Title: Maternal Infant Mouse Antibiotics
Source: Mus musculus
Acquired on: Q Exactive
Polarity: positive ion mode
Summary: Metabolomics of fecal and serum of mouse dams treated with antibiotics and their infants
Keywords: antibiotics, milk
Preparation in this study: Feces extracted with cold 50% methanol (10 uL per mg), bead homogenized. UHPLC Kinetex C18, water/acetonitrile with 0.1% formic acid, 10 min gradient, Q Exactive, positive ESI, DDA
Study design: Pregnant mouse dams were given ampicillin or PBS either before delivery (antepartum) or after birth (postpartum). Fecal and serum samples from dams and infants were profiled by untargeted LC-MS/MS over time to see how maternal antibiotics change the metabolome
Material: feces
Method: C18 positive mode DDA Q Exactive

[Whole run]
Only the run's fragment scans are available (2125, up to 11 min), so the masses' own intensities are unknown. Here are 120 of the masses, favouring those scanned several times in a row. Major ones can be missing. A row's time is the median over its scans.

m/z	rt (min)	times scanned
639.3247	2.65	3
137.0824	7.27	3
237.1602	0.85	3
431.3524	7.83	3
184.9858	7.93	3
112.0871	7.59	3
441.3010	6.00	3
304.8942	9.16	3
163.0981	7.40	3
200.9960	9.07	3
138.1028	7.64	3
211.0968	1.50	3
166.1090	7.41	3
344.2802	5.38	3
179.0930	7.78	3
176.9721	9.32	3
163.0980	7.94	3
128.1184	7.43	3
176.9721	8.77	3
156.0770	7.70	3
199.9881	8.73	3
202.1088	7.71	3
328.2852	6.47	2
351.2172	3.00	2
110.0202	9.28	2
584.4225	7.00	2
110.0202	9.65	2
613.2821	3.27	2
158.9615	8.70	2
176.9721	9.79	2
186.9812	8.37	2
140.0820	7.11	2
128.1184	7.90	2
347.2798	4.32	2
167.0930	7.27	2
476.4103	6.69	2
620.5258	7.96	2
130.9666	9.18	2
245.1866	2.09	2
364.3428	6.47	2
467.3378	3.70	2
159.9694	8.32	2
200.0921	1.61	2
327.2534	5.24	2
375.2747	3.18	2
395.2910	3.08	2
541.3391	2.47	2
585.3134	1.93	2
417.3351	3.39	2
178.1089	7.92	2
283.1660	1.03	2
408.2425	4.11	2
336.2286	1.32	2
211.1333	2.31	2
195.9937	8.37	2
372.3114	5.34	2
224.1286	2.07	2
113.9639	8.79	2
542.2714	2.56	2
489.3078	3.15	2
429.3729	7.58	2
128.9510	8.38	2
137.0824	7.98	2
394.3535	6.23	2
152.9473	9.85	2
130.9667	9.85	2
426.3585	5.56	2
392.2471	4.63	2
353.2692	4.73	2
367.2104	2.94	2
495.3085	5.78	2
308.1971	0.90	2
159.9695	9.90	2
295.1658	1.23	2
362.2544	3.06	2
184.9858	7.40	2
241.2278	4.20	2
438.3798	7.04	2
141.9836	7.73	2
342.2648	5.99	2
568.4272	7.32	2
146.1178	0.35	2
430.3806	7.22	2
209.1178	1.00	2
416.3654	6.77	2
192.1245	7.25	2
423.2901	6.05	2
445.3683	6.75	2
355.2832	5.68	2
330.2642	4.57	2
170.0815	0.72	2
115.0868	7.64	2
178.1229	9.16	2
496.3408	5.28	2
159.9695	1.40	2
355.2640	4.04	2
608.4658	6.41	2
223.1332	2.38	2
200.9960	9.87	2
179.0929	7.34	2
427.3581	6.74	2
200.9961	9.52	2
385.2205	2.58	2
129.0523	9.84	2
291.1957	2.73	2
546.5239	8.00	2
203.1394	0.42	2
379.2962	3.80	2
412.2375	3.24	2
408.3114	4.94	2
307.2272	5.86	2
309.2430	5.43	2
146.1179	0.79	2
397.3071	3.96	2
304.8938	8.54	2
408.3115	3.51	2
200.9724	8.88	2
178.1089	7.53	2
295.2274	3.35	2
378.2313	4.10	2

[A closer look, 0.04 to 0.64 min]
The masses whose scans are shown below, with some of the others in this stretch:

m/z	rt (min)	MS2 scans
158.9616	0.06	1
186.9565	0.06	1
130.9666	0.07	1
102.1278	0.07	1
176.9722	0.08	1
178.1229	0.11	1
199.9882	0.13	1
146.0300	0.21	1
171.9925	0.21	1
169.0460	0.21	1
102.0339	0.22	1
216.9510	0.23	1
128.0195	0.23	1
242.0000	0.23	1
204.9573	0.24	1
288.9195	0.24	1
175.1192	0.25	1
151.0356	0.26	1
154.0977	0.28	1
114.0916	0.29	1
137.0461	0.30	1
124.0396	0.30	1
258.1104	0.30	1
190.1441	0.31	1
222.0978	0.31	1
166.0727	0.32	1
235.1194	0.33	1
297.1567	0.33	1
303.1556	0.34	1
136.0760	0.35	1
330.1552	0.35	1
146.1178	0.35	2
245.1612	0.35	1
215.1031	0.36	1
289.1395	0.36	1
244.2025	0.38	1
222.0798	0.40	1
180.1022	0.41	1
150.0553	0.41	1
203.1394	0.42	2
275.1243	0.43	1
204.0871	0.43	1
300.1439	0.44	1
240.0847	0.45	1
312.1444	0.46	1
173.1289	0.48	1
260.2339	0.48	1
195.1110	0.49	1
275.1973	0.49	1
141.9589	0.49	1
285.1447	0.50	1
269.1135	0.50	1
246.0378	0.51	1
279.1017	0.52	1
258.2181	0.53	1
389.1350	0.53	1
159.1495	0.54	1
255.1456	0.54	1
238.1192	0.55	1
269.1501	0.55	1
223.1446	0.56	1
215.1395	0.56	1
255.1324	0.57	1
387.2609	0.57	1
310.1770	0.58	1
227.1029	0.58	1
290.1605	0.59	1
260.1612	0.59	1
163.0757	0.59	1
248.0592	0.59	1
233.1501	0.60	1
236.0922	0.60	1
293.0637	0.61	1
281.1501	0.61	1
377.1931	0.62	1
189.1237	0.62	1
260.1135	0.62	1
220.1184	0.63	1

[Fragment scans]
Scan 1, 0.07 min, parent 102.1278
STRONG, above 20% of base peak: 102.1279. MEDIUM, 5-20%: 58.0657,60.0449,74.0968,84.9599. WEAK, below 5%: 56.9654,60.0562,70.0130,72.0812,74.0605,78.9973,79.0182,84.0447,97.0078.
Likely formula C6H15N ([M+H]+, ion C6H16N+).

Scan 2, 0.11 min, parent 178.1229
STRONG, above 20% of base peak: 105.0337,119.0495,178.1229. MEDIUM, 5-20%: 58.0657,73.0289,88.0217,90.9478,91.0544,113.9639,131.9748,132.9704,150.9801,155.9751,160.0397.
Ion formula probably C11H16NO+. Confidence 0.66.
Peak formulas, by exact mass: 58.0657 C3H8N+ (loss of C8H8O); 91.0544 C7H7+ (loss of C4H9NO); 105.0337 C7H5O+ (loss of C4H11N); 119.0495 C8H7O+ (loss of C3H9N); 178.1229 precursor
Candidates for C11H16NO [M]+, with the chance of each: trimethyl(phenacyl)azanium, C[N+](C)(C)CC(=O)c1ccccc1 (10%); none of these (90%)

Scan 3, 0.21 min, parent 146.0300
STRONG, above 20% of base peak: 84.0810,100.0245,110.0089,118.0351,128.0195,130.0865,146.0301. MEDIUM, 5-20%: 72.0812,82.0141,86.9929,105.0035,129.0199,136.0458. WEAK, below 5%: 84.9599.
Reads as magnesium adduct ion (MgC3H8NO4+). Confidence 0.67.

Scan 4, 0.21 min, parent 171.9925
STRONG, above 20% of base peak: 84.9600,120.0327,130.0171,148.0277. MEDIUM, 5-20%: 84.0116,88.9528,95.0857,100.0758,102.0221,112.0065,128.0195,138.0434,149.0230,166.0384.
Reads as inorganic or metal-containing ion. This scan alone may not settle the call. Confidence 0.61.

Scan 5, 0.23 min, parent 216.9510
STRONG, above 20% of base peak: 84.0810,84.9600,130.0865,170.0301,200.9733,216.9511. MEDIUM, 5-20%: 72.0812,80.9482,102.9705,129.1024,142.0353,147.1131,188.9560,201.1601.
Reads as inorganic or metal-containing ion. This scan alone may not settle the call. Confidence 0.78.

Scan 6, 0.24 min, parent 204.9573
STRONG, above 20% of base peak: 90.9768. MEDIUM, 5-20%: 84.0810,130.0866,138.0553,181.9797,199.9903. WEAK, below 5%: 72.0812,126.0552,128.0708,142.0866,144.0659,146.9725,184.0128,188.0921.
Reads as inorganic or metal-containing ion. This scan alone may not settle the call. Confidence 0.78.

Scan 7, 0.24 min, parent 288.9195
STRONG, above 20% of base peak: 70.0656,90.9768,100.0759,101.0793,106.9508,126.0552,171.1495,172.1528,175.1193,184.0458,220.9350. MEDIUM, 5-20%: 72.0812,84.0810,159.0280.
Fragments with one fitting formula: 84.0810 C5H10N+, 72.0812 C4H10N+, 70.0656 C4H8N+. Commonly read as 84.0810 (lysine or pipecolate immonium), 70.0656 (proline immonium), though other structures fit. No confident formula. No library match.

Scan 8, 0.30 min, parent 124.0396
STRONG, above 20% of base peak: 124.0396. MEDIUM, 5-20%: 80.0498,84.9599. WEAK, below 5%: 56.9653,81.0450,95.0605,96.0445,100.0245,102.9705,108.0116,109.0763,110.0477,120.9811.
Composition C6H6NO2+; not identified further.

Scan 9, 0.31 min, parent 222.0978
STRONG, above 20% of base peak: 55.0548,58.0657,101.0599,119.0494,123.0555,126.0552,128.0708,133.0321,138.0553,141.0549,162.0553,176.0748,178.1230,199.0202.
Ion formula probably C8H16NO6+. Confidence 0.84.
Peak formulas, by exact mass: 55.0548 C4H7+ (loss of C4H9NO6); 58.0657 C3H8N+ (loss of C5H8O6); 101.0599 C5H9O2+ (loss of C3H7NO4); 126.0552 C6H8NO2+; 128.0708 C6H10NO2+ (loss of C2H6O4); 138.0553 C7H8NO2+; 141.0549 C7H9O3+

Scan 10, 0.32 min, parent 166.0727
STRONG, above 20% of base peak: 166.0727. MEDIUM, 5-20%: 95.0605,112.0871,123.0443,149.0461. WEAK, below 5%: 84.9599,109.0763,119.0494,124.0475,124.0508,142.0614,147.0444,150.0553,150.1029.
Likely formula C6H7N5O ([M+H]+, ion C6H8N5O+). Confidence 0.80.
Peak formulas, by exact mass: 95.0605 C5H7N2+ (loss of CHN3O); 124.0508 C5H6N3O+ (loss of CH2N2); 149.0461 C6H5N4O+ (loss of NH3); 166.0727 precursor
Candidates for C6H7N5O [M+H]+, with the chance of each: 7-MeG, Cn1cnc2nc(N)nc(O)c21 (11%); 9-Methylguanine, Cn1cnc2c(O)nc(N)nc21 (8%); none of these (81%)

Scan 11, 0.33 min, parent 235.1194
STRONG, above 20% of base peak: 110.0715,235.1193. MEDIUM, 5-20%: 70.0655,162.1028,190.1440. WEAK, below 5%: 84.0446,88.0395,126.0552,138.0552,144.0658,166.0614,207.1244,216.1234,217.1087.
[M+H]+ of C11H14N4O2, probably Cyclo(his-pro), O=C1C(Cc2cnc[nH]2)N=C(O)C2CCCN12. Confidence 0.79. Likely class: Carboxylic acids and derivatives.
Peak formulas, by exact mass: 70.0655 C4H8N+ pyrrolinium (proline/pyrrolidine immonium); 84.0446 C4H6NO+ (loss of C7H9N3O); 88.0395 C3H6NO2+ (loss of C8H9N3); 110.0715 C5H8N3+ histidine immonium; 126.0552 C6H8NO2+ (loss of C5H7N3); 138.0552 C7H8NO2+ (loss of C4H7N3); 162.1028 C9H12N3+ (loss of C2H3NO2); 166.0614 C7H8N3O2+ (loss of C4H7N); 207.1244 C10H15N4O+ (loss of CO); 217.1087 C11H13N4O+ (loss of H2O); 235.1193 precursor
Candidates for C11H14N4O2 [M+H]+, with the chance of each: Cyclo(his-pro), O=C1C(Cc2cnc[nH]2)N=C(O)C2CCCN12 (79%); none of these (21%)

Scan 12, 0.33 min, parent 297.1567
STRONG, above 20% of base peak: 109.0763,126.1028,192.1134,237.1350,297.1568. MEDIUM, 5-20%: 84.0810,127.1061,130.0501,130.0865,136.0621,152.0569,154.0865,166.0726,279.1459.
Losses from the precursor: H2O to 279.1459, C2H4O2 to 237.1350. Candidate ion formulas, none certain: C13H21N4O4+ 0.62. If right, neutral C13H20N4O4, [M+H]+. If C13H21N4O4+: assigned ions: 279.1459 C13H19N4O3+, 237.1350 C11H17N4O2+, 192.1134 C10H14N3O+, 154.0865 C8H12NO2+, 130.0865 C6H12NO2+, 130.0501 C5H8NO3+, 126.1028 C6H12N3+, 109.0763 C6H9N2+, 84.0810 C5H10N+. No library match.

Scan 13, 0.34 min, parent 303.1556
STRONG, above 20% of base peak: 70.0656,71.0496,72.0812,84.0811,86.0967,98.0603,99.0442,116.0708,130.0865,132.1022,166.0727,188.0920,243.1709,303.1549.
Ion formula probably C13H23N2O6+. Confidence 0.69.
Peak formulas, by exact mass: 70.0656 C4H8N+; 71.0496 C4H7O+; 72.0812 C4H10N+; 84.0811 C5H10N+; 86.0967 C5H12N+; 98.0603 C5H8NO+; 99.0442 C5H7O2+; 116.0708 C5H10NO2+ (loss of C8H13NO4); 130.0865 C6H12NO2+ (loss of C7H11NO4); 132.1022 C6H14NO2+ (loss of C7H9NO4); 188.0920 C8H14NO4+ (loss of C5H9NO2); 303.1549 precursor

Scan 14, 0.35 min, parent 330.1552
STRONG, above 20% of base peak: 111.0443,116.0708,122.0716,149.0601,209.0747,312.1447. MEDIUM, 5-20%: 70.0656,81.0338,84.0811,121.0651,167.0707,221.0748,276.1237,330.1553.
Ion formula probably C15H24NO7+. Confidence 0.53.
Peak formulas, by exact mass: 70.0656 C4H8N+; 81.0338 C5H5O+; 84.0811 C5H10N+; 111.0443 C6H7O2+; 116.0708 C5H10NO2+; 121.0651 C8H9O+; 149.0601 C9H9O2+ (loss of C6H15NO5); 167.0707 C9H11O3+ (loss of C6H13NO4); 276.1237 C15H18NO4+ (loss of 3 H2O); 312.1447 C15H22NO6+ (loss of H2O); 330.1553 precursor

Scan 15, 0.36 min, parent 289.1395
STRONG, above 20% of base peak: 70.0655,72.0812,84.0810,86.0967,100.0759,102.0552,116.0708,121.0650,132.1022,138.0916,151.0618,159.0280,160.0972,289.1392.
Likely formula C12H20N2O6 ([M+H]+, ion C12H21N2O6+). Confidence 0.91. Likely class: Carboxylic acids and derivatives. This scan alone may not settle the call.
Peak formulas, by exact mass: 70.0655 C4H8N+; 72.0812 C4H10N+; 84.0810 C5H10N+; 86.0967 C5H12N+; 100.0759 C5H10NO+ (loss of C7H11NO5); 102.0552 C4H8NO2+ (loss of C8H13NO4); 116.0708 C5H10NO2+ (loss of C7H11NO4); 121.0650 C8H9O+ (loss of C4H12N2O5); 132.1022 C6H14NO2+ (loss of C6H7NO4); 138.0916 C8H12NO+ (loss of C4H9NO5); 160.0972 C7H14NO3+ (loss of C5H7NO3); 289.1392 precursor

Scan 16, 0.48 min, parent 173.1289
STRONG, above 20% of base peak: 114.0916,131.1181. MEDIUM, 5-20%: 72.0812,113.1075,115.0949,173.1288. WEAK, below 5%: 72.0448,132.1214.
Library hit: N-(4-acetamidobutyl)acetamide; C8H16N2O2; [M+H]+; C(CCCNC(C)=O)NC(C)=O. Belongs to Carboxylic acids and derivatives.
Peak formulas, by exact mass: 72.0448 C3H6NO+ (loss of C5H11NO); 72.0812 C4H10N+ (loss of C4H7NO2); 113.1075 C6H13N2+ (loss of C2H4O2); 114.0916 C6H12NO+ (piece *CCCCNC(C)=O); 131.1181 C6H15N2O+ (loss of C2H2O); 173.1288 precursor

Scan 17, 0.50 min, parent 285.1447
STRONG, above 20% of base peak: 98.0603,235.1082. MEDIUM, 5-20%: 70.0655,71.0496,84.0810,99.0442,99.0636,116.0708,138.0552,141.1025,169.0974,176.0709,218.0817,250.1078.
Ion formula probably C13H21N2O5+. Confidence 0.59.
Peak formulas, by exact mass: 70.0655 C4H8N+; 71.0496 C4H7O+; 84.0810 C5H10N+; 98.0603 C5H8NO+ (loss of C8H13NO4); 99.0442 C5H7O2+ (loss of C8H14N2O3); 116.0708 C5H10NO2+ (loss of C8H11NO3); 138.0552 C7H8NO2+ (loss of C6H13NO3); 141.1025 C7H13N2O+ (loss of C6H8O4); 169.0974 C8H13N2O2+ (loss of C5H8O3); 176.0709 C10H10NO2+; 218.0817 C12H12NO3+; 235.1082 C12H15N2O3+; 250.1078 C13H16NO4+ (loss of H2O + NH3)

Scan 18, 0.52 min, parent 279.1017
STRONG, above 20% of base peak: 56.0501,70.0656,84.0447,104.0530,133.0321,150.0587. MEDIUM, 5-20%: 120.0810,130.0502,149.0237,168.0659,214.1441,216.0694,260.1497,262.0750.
Formula C10H18N2O5S, ion [M+H]+. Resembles gamma-Glutamylmethionine (CSCCC(NC(=O)CCC(N)C(=O)O)C(=O)O) but not peak for peak; possibly an isomer. Belongs to Carboxylic acids and derivatives.
Peak formulas, by exact mass: 56.0501 C3H6N+; 84.0447 C4H6NO+ (loss of C6H13NO4S); 104.0530 C4H10NS+ (loss of C6H9NO5); 130.0502 C5H8NO3+ (loss of C5H11NO2S); 133.0321 C5H9O2S+ (loss of C5H10N2O3); 150.0587 C5H12NO2S+ (loss of C5H7NO3); 168.0659 C8H10NO3+; 216.0694 C9H14NO3S+ (loss of CH5NO2); 262.0750 C10H16NO5S+ (loss of NH3)

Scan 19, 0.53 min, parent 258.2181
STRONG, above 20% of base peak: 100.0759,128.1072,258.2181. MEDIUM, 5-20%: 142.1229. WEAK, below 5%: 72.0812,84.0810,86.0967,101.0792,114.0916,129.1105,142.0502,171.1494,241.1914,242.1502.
Likely formula C13H27N3O2 ([M+H]+, ion C13H28N3O2+). Confidence 0.85.
Peak formulas, by exact mass: 86.0967 C5H12N+ (loss of C8H16N2O2); 100.0759 C5H10NO+ (loss of C8H18N2O); 114.0916 C6H12NO+ (loss of C7H16N2O); 128.1072 C7H14NO+ (loss of C6H14N2O); 142.1229 C8H16NO+ (loss of C5H12N2O); 241.1914 C13H25N2O2+ (loss of NH3); 258.2181 precursor
Candidates for C13H27N3O2 [M+H]+, with the chance of each: CCCC(=O)NCCCCNCCCNC(C)=O (in silico) (12%); CCCC(=O)NCCCNCCCCNC(C)=O (in silico) (7%); none of these (81%)

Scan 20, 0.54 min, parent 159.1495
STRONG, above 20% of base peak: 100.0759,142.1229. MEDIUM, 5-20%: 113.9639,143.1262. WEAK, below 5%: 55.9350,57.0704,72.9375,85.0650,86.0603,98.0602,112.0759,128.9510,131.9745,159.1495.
Likely formula C8H18N2O ([M+H]+, ion C8H19N2O+). Confidence 0.94.
Peak formulas, by exact mass: 100.0759 C5H10NO+ (loss of C3H9N); 142.1229 C8H16NO+ (loss of NH3); 159.1495 precursor
Candidates for C8H18N2O [M+H]+, with the chance of each: N-(3-aminopropyl)pentanamide, CCCCC(=O)NCCCN (in silico) (5%); putrescine-C4:0, CCCC(=O)NCCCCN (5%); 5-amino-N-propylpentanamide, CCCNC(=O)CCCCN (3%); none of these (87%)

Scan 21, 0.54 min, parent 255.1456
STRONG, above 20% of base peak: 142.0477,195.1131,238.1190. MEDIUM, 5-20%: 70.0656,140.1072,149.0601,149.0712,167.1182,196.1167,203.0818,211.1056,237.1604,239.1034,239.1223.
Composition C11H19N4O3+; not identified further. Confidence 0.96.
Peak formulas, by exact mass: 70.0656 C4H8N+ (loss of C7H11N3O3); 140.1072 C8H14NO+ (loss of C3H5N3O2); 149.0601 C9H9O2+ (loss of C2H10N4O); 149.0712 C8H9N2O+ (loss of C3H10N2O2); 167.1182 C9H15N2O+ (loss of C2H4N2O2); 195.1131 C10H15N2O2+ (loss of CH4N2O); 238.1190 C11H16N3O3+ (loss of NH3)

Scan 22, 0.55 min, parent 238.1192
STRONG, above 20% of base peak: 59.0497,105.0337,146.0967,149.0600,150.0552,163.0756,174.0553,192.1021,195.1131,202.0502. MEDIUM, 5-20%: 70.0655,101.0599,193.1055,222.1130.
Composition C11H16N3O3+; not identified further. Another ion of the same compound would help confirm this. Confidence 0.92.
Peak formulas, by exact mass: 59.0497 C3H7O+ (loss of C8H9N3O2); 70.0655 C4H8N+ (loss of C7H8N2O3); 101.0599 C5H9O2+ (loss of C6H7N3O); 105.0337 C7H5O+ (loss of C4H11N3O2); 146.0967 C10H12N+ (loss of CH4N2O3); 149.0600 C9H9O2+ (loss of C2H7N3O); 150.0552 C8H8NO2+ (loss of C3H8N2O); 163.0756 C10H11O2+ (loss of CH5N3O); 174.0553 C10H8NO2+; 195.1131 C10H15N2O2+ (loss of HNCO)

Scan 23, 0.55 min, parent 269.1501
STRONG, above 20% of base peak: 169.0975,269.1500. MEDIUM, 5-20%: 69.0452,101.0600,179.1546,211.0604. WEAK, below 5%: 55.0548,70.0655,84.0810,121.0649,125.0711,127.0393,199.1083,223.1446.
Likely formula C13H20N2O4 ([M+H]+, ion C13H21N2O4+). Confidence 0.77.
Peak formulas, by exact mass: 55.0548 C4H7+; 69.0452 C3H5N2+; 70.0655 C4H8N+ (loss of C9H13NO4); 84.0810 C5H10N+ (loss of C8H11NO4); 101.0600 C5H9O2+ (loss of C8H12N2O2); 121.0649 C8H9O+ (loss of C5H12N2O3); 125.0711 C6H9N2O+ (loss of C7H12O3); 127.0393 C6H7O3+ (loss of C7H14N2O); 169.0975 C8H13N2O2+ (loss of C5H8O2); 179.1546 C11H19N2+ (loss of C2H2O4); 199.1083 C9H15N2O3+ (loss of C4H6O); 223.1446 C12H19N2O2+ (loss of CH2O2); 269.1500 precursor

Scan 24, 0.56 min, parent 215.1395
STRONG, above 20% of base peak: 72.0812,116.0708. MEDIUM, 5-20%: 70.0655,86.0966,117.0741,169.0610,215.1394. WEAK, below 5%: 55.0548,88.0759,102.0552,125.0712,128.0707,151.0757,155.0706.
Valylproline, C10H18N2O3, [M+H]+, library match (level 2). SMILES CC(C)C(N)C(=O)N1CCCC1C(=O)O. Class: Carboxylic acids and derivatives.
Peak formulas, by exact mass: 55.0548 C4H7+ (loss of C6H12N2O3); 70.0655 C4H8N+ pyrrolinium (proline/pyrrolidine immonium); 72.0812 C4H10N+ valine immonium; 86.0966 C5H12N+ (loss of C5H7NO3); 116.0708 C5H10NO2+ (piece *N1CCCC1C(=O)O); 125.0712 C6H9N2O+ (loss of C4H10O2); 215.1394 precursor

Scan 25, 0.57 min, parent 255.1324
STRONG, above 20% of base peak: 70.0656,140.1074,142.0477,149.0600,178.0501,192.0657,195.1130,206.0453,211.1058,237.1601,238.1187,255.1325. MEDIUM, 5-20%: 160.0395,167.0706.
Fragments with one fitting formula: 167.0706 C9H11O3+, 140.1074 C8H14NO+, 70.0656 C4H8N+. Commonly read as 70.0656 (proline immonium), though other structures fit. No confident formula. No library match.

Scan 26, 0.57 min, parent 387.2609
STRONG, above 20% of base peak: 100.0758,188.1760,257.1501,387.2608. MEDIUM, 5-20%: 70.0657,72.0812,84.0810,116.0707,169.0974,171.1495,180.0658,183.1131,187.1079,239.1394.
Likely formula C18H34N4O5 ([M+H]+, ion C18H35N4O5+). Confidence 0.95. Likely class: Carboxylic acids and derivatives.
Peak formulas, by exact mass: 70.0657 C4H8N+; 72.0812 C4H10N+; 84.0810 C5H10N+; 100.0758 C5H10NO+; 116.0707 C5H10NO2+; 169.0974 C8H13N2O2+; 171.1495 C9H19N2O+; 180.0658 C9H10NO3+; 183.1131 C9H15N2O2+; 187.1079 C8H15N2O3+; 188.1760 C9H22N3O+ (loss of C9H13NO4); 239.1394 C12H19N2O3+ (loss of C6H16N2O2); 257.1501 C12H21N2O4+ (loss of C6H14N2O); 387.2608 precursor

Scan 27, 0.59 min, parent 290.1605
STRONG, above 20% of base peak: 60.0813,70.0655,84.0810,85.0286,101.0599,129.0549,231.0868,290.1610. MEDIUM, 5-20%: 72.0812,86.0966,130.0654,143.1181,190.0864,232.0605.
CAR 6:1;O2, C13H23NO6, [M+H]+; acylcarnitine by its class-specific fragments.
Peak formulas, by exact mass: 60.0813 C3H10N+; 70.0655 C4H8N+; 72.0812 C4H10N+; 84.0810 C5H10N+; 85.0286 C4H5O2+; 86.0966 C5H12N+; 101.0599 C5H9O2+ (loss of C8H15NO4); 129.0549 C6H9O3+ (loss of C7H15NO3); 130.0654 C9H8N+; 190.0864 C11H12NO2+; 231.0868 C10H15O6+ (loss of C3H9N); 290.1610 precursor

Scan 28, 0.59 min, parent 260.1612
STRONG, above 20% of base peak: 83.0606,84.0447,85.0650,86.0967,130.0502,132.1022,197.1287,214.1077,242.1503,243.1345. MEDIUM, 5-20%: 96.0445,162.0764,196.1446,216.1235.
Likely formula C11H21N3O4 ([M+H]+, ion C11H22N3O4+). Confidence 0.94. Likely class: Carboxylic acids and derivatives.
Peak formulas, by exact mass: 83.0606 C4H7N2+ (loss of C7H15NO4); 84.0447 C4H6NO+ (loss of C7H16N2O3); 85.0650 C5H9O+ (loss of C6H13N3O3); 86.0967 C5H12N+ (loss of C6H10N2O4); 96.0445 C5H6NO+ (loss of C6H16N2O3); 130.0502 C5H8NO3+ (loss of C6H14N2O); 132.1022 C6H14NO2+ (loss of C5H8N2O2); 162.0764 C6H12NO4+ (loss of C5H10N2); 196.1446 C10H18N3O+ (loss of CH2O2 + H2O); 197.1287 C10H17N2O2+ (loss of CH5NO2); 214.1077 C10H16NO4+ (loss of CH6N2); 216.1235 C10H18NO4+ (loss of CH4N2); 242.1503 C11H20N3O3+ (loss of H2O); 243.1345 C11H19N2O4+ (loss of NH3)
Candidates for C11H21N3O4 [M+H]+, with the chance of each: Gln-Ile, CCC(C)C(NC(=O)C(N)CCC(N)=O)C(=O)O (7%); Gln-Leu, CC(C)CC(NC(=O)C(N)CCC(N)=O)C(=O)O (6%); none of these (87%)

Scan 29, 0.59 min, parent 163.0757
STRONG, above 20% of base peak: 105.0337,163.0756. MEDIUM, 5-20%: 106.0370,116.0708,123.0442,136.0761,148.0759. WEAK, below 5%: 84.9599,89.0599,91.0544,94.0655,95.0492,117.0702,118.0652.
Likely formula C10H10O2 ([M+H]+, ion C10H11O2+). Confidence 0.99.
Peak formulas, by exact mass: 95.0492 C6H7O+ (loss of C4H4O); 105.0337 C7H5O+ (loss of C3H6O); 123.0442 C7H7O2+ (loss of C3H4); 163.0756 precursor
Candidates, with the chance of each: Allyl benzoate, C=CCOC(=O)c1ccccc1 as [M+H]+ (25%); CC(C)C(=O)c1ccc(O)c(O)c1 as [M+H-H2O]+ (15%); 4-methylidene-3-prop-1-en-2-yloxycyclohexa-2,5-dien-1-one, C=C(C)OC1=CC(=O)C=CC1=C as [M+H]+ (8%); prop-1-en-2-yl benzoate, C=C(C)OC(=O)c1ccccc1 as [M+H]+ (5%); none of these (47%)

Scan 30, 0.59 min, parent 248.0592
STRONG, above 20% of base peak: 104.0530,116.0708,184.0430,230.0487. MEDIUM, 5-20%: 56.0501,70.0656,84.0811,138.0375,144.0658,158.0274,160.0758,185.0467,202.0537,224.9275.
Likely formula C9H13NO5S ([M+H]+, ion C9H14NO5S+). Confidence 0.89. Likely class: Carboxylic acids and derivatives.
Peak formulas, by exact mass: 56.0501 C3H6N+ (loss of C6H8O5S); 70.0656 C4H8N+ (loss of C5H6O5S); 84.0811 C5H10N+ (loss of C4H4O5S); 104.0530 C4H10NS+ (loss of C5H4O5); 116.0708 C5H10NO2+ (loss of C4H4O3S); 138.0375 C7H8NS+ (loss of C2H6O5); 144.0658 C6H10NO3+ (loss of C3H4O2S); 158.0274 C6H8NO2S+ (loss of C3H6O3); 184.0430 C8H10NO2S+ (loss of CH2O2 + H2O); 202.0537 C8H12NO3S+ (loss of CH2O2); 230.0487 C9H12NO4S+ (loss of H2O)
Candidates for C9H13NO5S [M+H]+, with the chance of each: CSCCC(NC(=O)C=CC(=O)O)C(=O)O (33%); C=C(C(=O)O)C(=O)NC(CCSC)C(=O)O (in silico) (4%); none of these (63%)

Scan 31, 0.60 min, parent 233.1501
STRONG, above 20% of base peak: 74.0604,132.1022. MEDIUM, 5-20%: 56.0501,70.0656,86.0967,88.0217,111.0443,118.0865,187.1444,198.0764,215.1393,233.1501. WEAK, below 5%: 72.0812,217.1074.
Composition C10H21N2O4+; not identified further. Confidence 1.00. Likely class: Carboxylic acids and derivatives.
Peak formulas, by exact mass: 56.0501 C3H6N+ (loss of C7H15NO4); 70.0656 C4H8N+ (loss of C6H13NO4); 72.0812 C4H10N+ (loss of C6H11NO4); 74.0604 C3H8NO+ (loss of C7H13NO3); 86.0967 C5H12N+ (loss of C5H9NO4); 111.0443 C6H7O2+; 118.0865 C5H12NO2+ (loss of C5H9NO2); 132.1022 C6H14NO2+ (loss of C4H7NO2); 187.1444 C9H19N2O2+ (loss of CH2O2); 215.1393 C10H19N2O3+ (loss of H2O); 233.1501 precursor

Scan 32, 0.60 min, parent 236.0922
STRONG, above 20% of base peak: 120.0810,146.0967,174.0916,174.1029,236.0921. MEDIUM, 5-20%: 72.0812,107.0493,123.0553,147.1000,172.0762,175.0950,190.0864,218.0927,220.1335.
Likely formula C12H13NO4 ([M+H]+, ion C12H14NO4+). Confidence 0.96. Likely class: Carboxylic acids and derivatives.
Peak formulas, by exact mass: 72.0812 C4H10N+ (loss of C8H4O4); 107.0493 C7H7O+ (loss of C5H7NO3); 120.0810 C8H10N+ (loss of C4H4O4); 146.0967 C10H12N+ (loss of C2H2O4); 172.0762 C11H10NO+ (loss of CH2O2 + H2O); 174.0916 C11H12NO+ (loss of CH2O3); 190.0864 C11H12NO2+ (loss of CH2O2); 236.0921 precursor
Candidates for C12H13NO4 [M+H]+, with the chance of each: 2-(2-oxopropanoylamino)-3-phenylpropanoic acid, CC(=O)C(=O)NC(Cc1ccccc1)C(=O)O (14%); 2-(ethenoxycarbonylamino)-3-phenylpropanoic acid, C=COC(=O)NC(Cc1ccccc1)C(=O)O (5%); none of these (81%)

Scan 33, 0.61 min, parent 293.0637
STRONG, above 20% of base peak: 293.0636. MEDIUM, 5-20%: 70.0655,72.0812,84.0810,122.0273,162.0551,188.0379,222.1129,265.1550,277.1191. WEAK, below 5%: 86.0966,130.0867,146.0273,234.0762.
Fragments with one fitting formula: 130.0867 C6H12NO2+, 86.0966 C5H12N+, 84.0810 C5H10N+, 72.0812 C4H10N+, 70.0655 C4H8N+. Commonly read as 86.0966 (leucine or isoleucine immonium), 84.0810 (lysine or pipecolate immonium), 70.0655 (proline immonium), though other structures fit. No confident formula. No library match.

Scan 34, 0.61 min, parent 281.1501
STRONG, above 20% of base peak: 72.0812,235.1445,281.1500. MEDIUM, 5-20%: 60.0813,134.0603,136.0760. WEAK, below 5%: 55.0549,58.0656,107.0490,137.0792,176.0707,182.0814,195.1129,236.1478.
Ion formula probably C14H21N2O4+. Confidence 0.89. Likely class: Carboxylic acids and derivatives. This scan alone may not settle the call.
Peak formulas, by exact mass: 55.0549 C4H7+; 58.0656 C3H8N+; 60.0813 C3H10N+; 72.0812 C4H10N+; 107.0490 C7H7O+ (loss of C7H14N2O3); 134.0603 C8H8NO+ (loss of C6H13NO3); 136.0760 C8H10NO+ (loss of C6H11NO3); 176.0707 C10H10NO2+ (loss of C4H11NO2); 182.0814 C9H12NO3+ (loss of C5H9NO); 195.1129 C10H15N2O2+ (loss of C4H6O2); 235.1445 C13H19N2O2+ (loss of CH2O2); 281.1500 precursor

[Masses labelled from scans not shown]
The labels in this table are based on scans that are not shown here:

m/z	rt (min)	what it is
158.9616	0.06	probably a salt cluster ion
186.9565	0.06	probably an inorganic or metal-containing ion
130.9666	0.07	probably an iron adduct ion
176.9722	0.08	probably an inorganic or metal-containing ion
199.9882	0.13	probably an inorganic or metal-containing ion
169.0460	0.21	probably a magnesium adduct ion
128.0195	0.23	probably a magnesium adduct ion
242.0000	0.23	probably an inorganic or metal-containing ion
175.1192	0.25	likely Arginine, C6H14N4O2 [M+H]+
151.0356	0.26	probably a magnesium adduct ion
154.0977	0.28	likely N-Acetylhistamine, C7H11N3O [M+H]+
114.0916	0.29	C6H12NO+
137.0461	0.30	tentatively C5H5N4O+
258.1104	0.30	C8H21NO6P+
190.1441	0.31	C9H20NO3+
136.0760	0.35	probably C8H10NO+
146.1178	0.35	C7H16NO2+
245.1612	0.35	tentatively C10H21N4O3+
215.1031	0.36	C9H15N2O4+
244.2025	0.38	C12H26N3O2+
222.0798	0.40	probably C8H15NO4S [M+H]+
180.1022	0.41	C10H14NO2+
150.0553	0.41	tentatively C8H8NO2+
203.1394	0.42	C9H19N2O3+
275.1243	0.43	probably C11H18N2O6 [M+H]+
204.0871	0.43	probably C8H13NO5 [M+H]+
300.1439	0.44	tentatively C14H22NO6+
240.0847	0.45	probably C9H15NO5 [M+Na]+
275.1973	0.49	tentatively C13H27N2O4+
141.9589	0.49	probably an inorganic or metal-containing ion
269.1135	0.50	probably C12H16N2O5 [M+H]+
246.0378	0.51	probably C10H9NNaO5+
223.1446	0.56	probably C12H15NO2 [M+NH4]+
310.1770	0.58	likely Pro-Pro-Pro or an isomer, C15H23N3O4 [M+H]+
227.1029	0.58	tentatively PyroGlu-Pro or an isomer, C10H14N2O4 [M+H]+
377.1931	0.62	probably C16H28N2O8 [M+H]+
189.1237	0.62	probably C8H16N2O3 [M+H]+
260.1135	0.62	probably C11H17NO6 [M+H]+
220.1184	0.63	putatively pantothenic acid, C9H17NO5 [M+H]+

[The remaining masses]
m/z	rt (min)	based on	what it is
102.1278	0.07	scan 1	probably C6H15N [M+H]+
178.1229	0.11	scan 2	tentatively C11H16NO+
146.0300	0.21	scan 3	probably a magnesium adduct ion
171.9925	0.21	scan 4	probably an inorganic or metal-containing ion
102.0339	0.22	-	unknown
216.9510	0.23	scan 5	probably an inorganic or metal-containing ion
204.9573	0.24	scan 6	probably an inorganic or metal-containing ion
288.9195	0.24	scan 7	unknown
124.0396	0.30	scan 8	probably C6H6NO2+
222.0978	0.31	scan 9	tentatively C8H16NO6+
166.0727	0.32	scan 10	probably C6H7N5O [M+H]+
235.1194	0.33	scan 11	likely Cyclo(his-pro), C11H14N4O2 [M+H]+
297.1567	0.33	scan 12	unknown
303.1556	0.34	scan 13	tentatively C13H23N2O6+
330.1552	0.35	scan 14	tentatively C15H24NO7+
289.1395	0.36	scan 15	probably C12H20N2O6 [M+H]+
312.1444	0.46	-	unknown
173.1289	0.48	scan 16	putatively N-(4-acetamidobutyl)acetamide, C8H16N2O2 [M+H]+
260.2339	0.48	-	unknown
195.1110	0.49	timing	probably [M+Na]+ of the molecule that gives 173.1289 (putatively N-(4-acetamidobutyl)acetamide)
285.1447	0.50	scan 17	tentatively C13H21N2O5+
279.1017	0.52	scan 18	tentatively gamma-Glutamylmethionine or an isomer, C10H18N2O5S [M+H]+
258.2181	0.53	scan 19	probably C13H27N3O2 [M+H]+
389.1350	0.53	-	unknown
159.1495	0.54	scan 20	probably C8H18N2O [M+H]+
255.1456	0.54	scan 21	C11H19N4O3+
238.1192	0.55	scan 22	probably C11H16N3O3+
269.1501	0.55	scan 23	probably C13H20N2O4 [M+H]+
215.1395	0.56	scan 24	putatively Valylproline, C10H18N2O3 [M+H]+
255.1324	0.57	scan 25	unknown
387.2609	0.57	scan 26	probably C18H34N4O5 [M+H]+
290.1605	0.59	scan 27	CAR 6:1;O2, C13H23NO6 [M+H]+
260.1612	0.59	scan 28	probably C11H21N3O4 [M+H]+
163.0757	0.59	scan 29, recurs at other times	probably C10H10O2 [M+H]+ (perhaps background, or a peak's tail)
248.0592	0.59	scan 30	probably C9H13NO5S [M+H]+
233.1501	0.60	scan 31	C10H21N2O4+
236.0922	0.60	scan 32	probably C12H13NO4 [M+H]+
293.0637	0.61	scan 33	unknown
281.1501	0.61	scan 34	tentatively C14H21N2O4+

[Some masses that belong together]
- At 0.48 min, 2 masses probably come from one molecule, putatively N-(4-acetamidobutyl)acetamide (C8H16N2O2): 173.1289 [M+H]+ and 195.1110 [M+Na]+.